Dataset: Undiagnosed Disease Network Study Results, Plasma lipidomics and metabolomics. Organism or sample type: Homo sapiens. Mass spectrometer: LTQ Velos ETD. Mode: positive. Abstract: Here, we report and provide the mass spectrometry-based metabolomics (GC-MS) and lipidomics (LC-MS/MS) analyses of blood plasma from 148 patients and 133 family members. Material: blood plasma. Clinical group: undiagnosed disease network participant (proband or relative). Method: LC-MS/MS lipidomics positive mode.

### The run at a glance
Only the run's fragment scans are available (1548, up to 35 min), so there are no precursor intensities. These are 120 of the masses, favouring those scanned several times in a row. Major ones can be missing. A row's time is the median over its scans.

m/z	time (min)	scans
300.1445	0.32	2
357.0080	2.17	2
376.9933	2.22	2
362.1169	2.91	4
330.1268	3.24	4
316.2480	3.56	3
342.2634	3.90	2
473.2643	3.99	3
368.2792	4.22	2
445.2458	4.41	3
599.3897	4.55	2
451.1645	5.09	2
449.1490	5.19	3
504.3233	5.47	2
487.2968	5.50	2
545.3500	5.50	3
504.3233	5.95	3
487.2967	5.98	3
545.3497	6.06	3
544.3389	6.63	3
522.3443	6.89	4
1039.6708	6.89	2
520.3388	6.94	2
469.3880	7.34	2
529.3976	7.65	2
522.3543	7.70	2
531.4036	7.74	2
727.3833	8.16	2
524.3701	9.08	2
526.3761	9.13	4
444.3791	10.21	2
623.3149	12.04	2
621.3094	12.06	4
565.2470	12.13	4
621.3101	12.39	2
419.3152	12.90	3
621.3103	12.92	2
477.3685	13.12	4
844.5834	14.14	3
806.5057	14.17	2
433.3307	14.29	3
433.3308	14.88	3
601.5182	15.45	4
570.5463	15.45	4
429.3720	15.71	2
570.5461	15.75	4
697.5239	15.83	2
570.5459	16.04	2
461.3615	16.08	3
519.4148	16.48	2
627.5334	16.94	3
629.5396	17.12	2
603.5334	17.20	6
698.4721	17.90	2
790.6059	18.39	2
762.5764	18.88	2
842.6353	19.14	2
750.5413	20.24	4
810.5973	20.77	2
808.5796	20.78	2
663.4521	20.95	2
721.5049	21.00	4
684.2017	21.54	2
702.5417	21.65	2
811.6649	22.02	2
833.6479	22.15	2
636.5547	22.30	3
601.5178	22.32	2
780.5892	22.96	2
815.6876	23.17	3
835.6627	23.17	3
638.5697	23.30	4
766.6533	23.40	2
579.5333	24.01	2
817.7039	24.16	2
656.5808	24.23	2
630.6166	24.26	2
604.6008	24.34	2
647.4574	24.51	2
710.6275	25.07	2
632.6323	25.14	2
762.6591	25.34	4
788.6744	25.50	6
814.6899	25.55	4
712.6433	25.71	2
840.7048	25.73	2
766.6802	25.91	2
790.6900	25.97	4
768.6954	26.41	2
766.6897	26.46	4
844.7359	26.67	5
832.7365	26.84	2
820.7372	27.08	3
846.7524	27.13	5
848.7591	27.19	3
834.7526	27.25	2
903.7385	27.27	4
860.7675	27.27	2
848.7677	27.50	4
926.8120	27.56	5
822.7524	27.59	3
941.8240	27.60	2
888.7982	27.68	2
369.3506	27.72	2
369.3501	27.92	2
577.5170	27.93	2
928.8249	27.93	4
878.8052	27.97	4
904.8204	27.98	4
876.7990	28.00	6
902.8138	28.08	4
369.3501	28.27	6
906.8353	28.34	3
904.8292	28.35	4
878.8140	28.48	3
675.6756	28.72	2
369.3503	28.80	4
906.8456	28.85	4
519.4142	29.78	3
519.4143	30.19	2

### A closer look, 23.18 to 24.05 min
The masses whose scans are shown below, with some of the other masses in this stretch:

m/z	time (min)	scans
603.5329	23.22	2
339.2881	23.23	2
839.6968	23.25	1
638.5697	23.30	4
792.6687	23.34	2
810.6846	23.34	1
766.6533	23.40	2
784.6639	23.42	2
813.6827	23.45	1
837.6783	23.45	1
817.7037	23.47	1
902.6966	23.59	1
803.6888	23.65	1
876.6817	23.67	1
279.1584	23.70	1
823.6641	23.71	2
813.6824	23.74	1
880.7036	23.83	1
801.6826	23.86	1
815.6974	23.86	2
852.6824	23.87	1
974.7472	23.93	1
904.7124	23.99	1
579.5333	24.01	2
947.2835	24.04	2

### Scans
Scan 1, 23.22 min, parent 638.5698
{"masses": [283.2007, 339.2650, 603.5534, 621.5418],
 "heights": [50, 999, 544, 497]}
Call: Likely inorganic or metal-containing ion.

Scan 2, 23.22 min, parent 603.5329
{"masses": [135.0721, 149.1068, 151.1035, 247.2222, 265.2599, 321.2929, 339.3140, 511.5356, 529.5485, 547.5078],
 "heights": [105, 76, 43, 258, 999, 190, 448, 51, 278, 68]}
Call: Best ion formula, uncertain: C39H71O4+. Some main peaks are unassigned, so the spectrum may be mixed.

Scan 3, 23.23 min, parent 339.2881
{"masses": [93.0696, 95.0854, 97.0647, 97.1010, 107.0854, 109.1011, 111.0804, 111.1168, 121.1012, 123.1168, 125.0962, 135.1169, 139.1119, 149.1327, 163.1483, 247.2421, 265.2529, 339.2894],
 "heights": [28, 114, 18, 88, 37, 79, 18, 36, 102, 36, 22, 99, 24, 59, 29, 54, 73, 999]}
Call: Ion formula C21H39O3+; adduct and structure open.
Fragment ions:
- 93.0696 C7H9+
- 95.0854 C7H11+
- 97.0647 C6H9O+
- 97.1010 C7H13+
- 107.0854 C8H11+
- 109.1011 C8H13+
- 111.0804 C7H11O+
- 111.1168 C8H15+
- 121.1012 C9H13+
- 123.1168 C9H15+
- 125.0962 C8H13O+
- 135.1169 C10H15+
- 139.1119 C9H15O+
- 149.1327 C11H17+ loss of C10H22O3
- 163.1483 C12H19+ loss of C9H20O3
- 247.2421 C18H31+ loss of C3H8O3
- 265.2529 C18H33O+ loss of C3H6O2
- 339.2894 C21H39O3+ (precursor)

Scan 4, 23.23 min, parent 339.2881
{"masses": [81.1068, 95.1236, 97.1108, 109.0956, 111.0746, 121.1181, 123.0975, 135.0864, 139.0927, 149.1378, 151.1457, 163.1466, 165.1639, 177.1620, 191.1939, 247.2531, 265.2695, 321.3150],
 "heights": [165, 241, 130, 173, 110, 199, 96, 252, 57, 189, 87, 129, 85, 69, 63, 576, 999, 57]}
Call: Ion formula C21H39O3+; adduct and structure open. A better scan would help confirm this. Some main peaks are unassigned, so the spectrum may be mixed.

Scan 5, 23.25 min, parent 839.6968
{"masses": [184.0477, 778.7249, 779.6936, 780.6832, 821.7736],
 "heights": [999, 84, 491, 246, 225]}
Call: Best ion formula, uncertain: C49H96N2O6P+. A better scan would help confirm this.

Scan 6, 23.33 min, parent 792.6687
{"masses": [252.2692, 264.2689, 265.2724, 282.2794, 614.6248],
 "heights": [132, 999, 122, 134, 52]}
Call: Probably HexCer 42:2;O2, C48H91NO8, as [M+H-H2O]+.
Fragment ions:
- 252.2692 C17H34N+
- 264.2689 C18H34N+
- 282.2794 C18H36NO+
- 614.6248 C42H80NO+ loss of C6H10O6

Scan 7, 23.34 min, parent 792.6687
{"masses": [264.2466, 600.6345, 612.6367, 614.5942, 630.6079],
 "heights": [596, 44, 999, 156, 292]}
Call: Ion formula C48H90NO7+; adduct and structure open. A better scan would help confirm this.

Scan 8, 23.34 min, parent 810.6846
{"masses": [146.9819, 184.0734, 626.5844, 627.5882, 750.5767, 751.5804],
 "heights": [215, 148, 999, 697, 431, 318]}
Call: Best ion formula, uncertain: C48H92NO8+.

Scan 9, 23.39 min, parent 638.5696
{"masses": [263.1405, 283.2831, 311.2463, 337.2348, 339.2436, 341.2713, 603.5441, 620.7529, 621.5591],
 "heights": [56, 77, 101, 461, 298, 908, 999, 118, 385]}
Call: Best ion formula, uncertain: C39H76NO5+.

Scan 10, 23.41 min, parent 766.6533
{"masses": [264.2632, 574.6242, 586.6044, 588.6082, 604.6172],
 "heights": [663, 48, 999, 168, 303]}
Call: Tentatively the lipid HexCer 40:1;O2 (C46H89NO8, [M+H-H2O]+).

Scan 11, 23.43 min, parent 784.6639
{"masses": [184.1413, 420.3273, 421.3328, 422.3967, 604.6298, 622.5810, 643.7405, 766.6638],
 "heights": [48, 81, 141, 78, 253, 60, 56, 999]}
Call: Best ion formula, uncertain: C46H90NO8+.

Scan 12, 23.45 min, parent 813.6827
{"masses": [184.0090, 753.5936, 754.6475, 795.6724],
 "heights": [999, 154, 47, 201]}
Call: Best ion formula, uncertain: C47H94N2O6P+. A better scan would help confirm this.

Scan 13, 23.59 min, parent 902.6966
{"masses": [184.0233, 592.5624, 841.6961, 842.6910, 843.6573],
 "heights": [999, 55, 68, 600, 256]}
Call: Best ion formula, uncertain: C54H97NO7P+. A better scan would help confirm this.

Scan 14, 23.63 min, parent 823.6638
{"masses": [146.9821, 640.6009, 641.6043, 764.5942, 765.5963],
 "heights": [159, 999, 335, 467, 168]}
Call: Ion C46H93N2NaO6P+, likely [M+Na]+ of C46H93N2O6P; structure open. Class: Sphingolipids.
Fragment ions:
- 146.9821 C2H5NaO4P+
- 764.5942 C43H84NNaO6P+ loss of C3H9N

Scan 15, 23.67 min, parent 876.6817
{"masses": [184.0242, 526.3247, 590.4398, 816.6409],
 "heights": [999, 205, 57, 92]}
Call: Best ion formula, uncertain: C52H95NO7P+. A better scan would help confirm this.

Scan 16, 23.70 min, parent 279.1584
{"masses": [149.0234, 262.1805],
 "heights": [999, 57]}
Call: Ion C16H23O4+, likely [M+H]+ of C16H22O4; structure open. Class: Benzene and substituted derivatives.
Fragment ions:
- 149.0234 C8H5O3+ loss of C8H18O

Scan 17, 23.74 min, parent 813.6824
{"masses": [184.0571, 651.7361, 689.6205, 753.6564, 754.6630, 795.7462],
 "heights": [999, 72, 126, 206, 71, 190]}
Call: Best ion formula, uncertain: C47H94N2O6P+. A better scan would help confirm this. Some main peaks are unassigned, so the spectrum may be mixed.

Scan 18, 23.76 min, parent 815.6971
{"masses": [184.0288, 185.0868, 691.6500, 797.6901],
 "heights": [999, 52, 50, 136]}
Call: Ion formula C47H96N2O6P+; adduct and structure open.
Fragment ions:
- 184.0288 C8H9O3P+•
- 797.6901 C47H94N2O5P+ loss of H2O

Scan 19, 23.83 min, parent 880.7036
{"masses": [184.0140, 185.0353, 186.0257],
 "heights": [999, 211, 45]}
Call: Tentatively the lipid PC 44:3 (C52H98NO8P, [M+H-H2O]+). The selected precursor is its M+2 isotope peak.

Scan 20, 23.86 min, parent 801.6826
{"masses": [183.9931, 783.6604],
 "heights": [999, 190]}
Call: Best ion formula, uncertain: C46H94N2O6P+. A better scan would help confirm this.

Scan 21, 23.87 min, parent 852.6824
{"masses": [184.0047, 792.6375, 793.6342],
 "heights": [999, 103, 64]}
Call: Best ion formula, uncertain: C50H95NO7P+. A better scan would help confirm this.

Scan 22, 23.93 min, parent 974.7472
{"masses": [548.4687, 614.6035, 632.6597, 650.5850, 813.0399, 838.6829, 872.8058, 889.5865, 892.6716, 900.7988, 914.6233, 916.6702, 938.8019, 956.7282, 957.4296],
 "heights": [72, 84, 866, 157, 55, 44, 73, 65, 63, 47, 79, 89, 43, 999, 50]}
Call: Best ion formula, uncertain: C54H104NO13+.

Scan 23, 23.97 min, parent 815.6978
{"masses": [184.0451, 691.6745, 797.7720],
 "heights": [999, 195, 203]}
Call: Best ion formula, uncertain: C47H96N2O6P+.

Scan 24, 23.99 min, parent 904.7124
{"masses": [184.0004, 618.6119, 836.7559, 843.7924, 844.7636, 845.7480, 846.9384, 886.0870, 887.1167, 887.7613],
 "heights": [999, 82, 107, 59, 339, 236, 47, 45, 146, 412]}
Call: Best ion formula, uncertain: C54H99NO7P+. A better scan would help confirm this.

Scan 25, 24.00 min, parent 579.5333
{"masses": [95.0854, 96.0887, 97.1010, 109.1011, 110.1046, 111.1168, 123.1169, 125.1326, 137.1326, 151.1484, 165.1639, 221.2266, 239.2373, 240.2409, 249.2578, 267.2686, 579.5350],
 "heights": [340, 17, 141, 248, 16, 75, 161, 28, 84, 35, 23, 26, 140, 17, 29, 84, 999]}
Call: Best ion formula, uncertain: C37H71O4+.
Fragment ions:
- 95.0854 C7H11+
- 97.1010 C7H13+
- 109.1011 C8H13+
- 111.1168 C8H15+
- 123.1169 C9H15+
- 125.1326 C9H17+
- 137.1326 C10H17+
- 151.1484 C11H19+
- 165.1639 C12H21+
- 221.2266 C16H29+
- 239.2373 C16H31O+
- 249.2578 C18H33+
- 267.2686 C18H35O+
- 579.5350 C37H71O4+ (precursor)

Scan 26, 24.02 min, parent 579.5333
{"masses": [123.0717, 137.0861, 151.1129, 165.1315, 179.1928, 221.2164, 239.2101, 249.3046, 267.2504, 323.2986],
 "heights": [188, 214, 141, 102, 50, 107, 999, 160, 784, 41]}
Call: Ion formula C37H71O4+; adduct and structure open. A better scan would help confirm this.

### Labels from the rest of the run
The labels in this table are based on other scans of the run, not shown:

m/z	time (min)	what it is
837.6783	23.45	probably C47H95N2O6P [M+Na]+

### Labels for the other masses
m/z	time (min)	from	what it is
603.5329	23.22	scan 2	tentatively C39H71O4+ (the spectrum may be mixed)
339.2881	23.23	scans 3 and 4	C21H39O3+
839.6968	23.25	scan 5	tentatively C49H96N2O6P+
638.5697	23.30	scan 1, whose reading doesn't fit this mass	unknown
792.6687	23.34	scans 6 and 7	likely HexCer 42:2;O2, C48H91NO8 [M+H-H2O]+
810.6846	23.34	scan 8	tentatively C48H92NO8+
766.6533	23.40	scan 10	tentatively HexCer 40:1;O2, C46H89NO8 [M+H-H2O]+
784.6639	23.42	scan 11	tentatively C46H90NO8+
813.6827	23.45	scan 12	tentatively C47H94N2O6P+
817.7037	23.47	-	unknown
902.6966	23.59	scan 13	tentatively C54H97NO7P+
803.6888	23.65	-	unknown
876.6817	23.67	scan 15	tentatively C52H95NO7P+
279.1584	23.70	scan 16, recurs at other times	probably C16H22O4 [M+H]+ (perhaps background, or a peak's tail)
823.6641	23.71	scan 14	probably C46H93N2O6P [M+Na]+
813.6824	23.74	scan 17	tentatively C47H94N2O6P+ (the spectrum may be mixed)
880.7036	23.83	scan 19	perhaps an isotope peak of C52H97NO7P+
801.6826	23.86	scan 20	tentatively C46H94N2O6P+
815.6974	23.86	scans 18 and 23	C47H96N2O6P+
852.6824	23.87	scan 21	tentatively C50H95NO7P+
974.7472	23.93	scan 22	tentatively C54H104NO13+
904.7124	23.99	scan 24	tentatively C54H99NO7P+
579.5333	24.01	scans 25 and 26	tentatively C37H71O4+
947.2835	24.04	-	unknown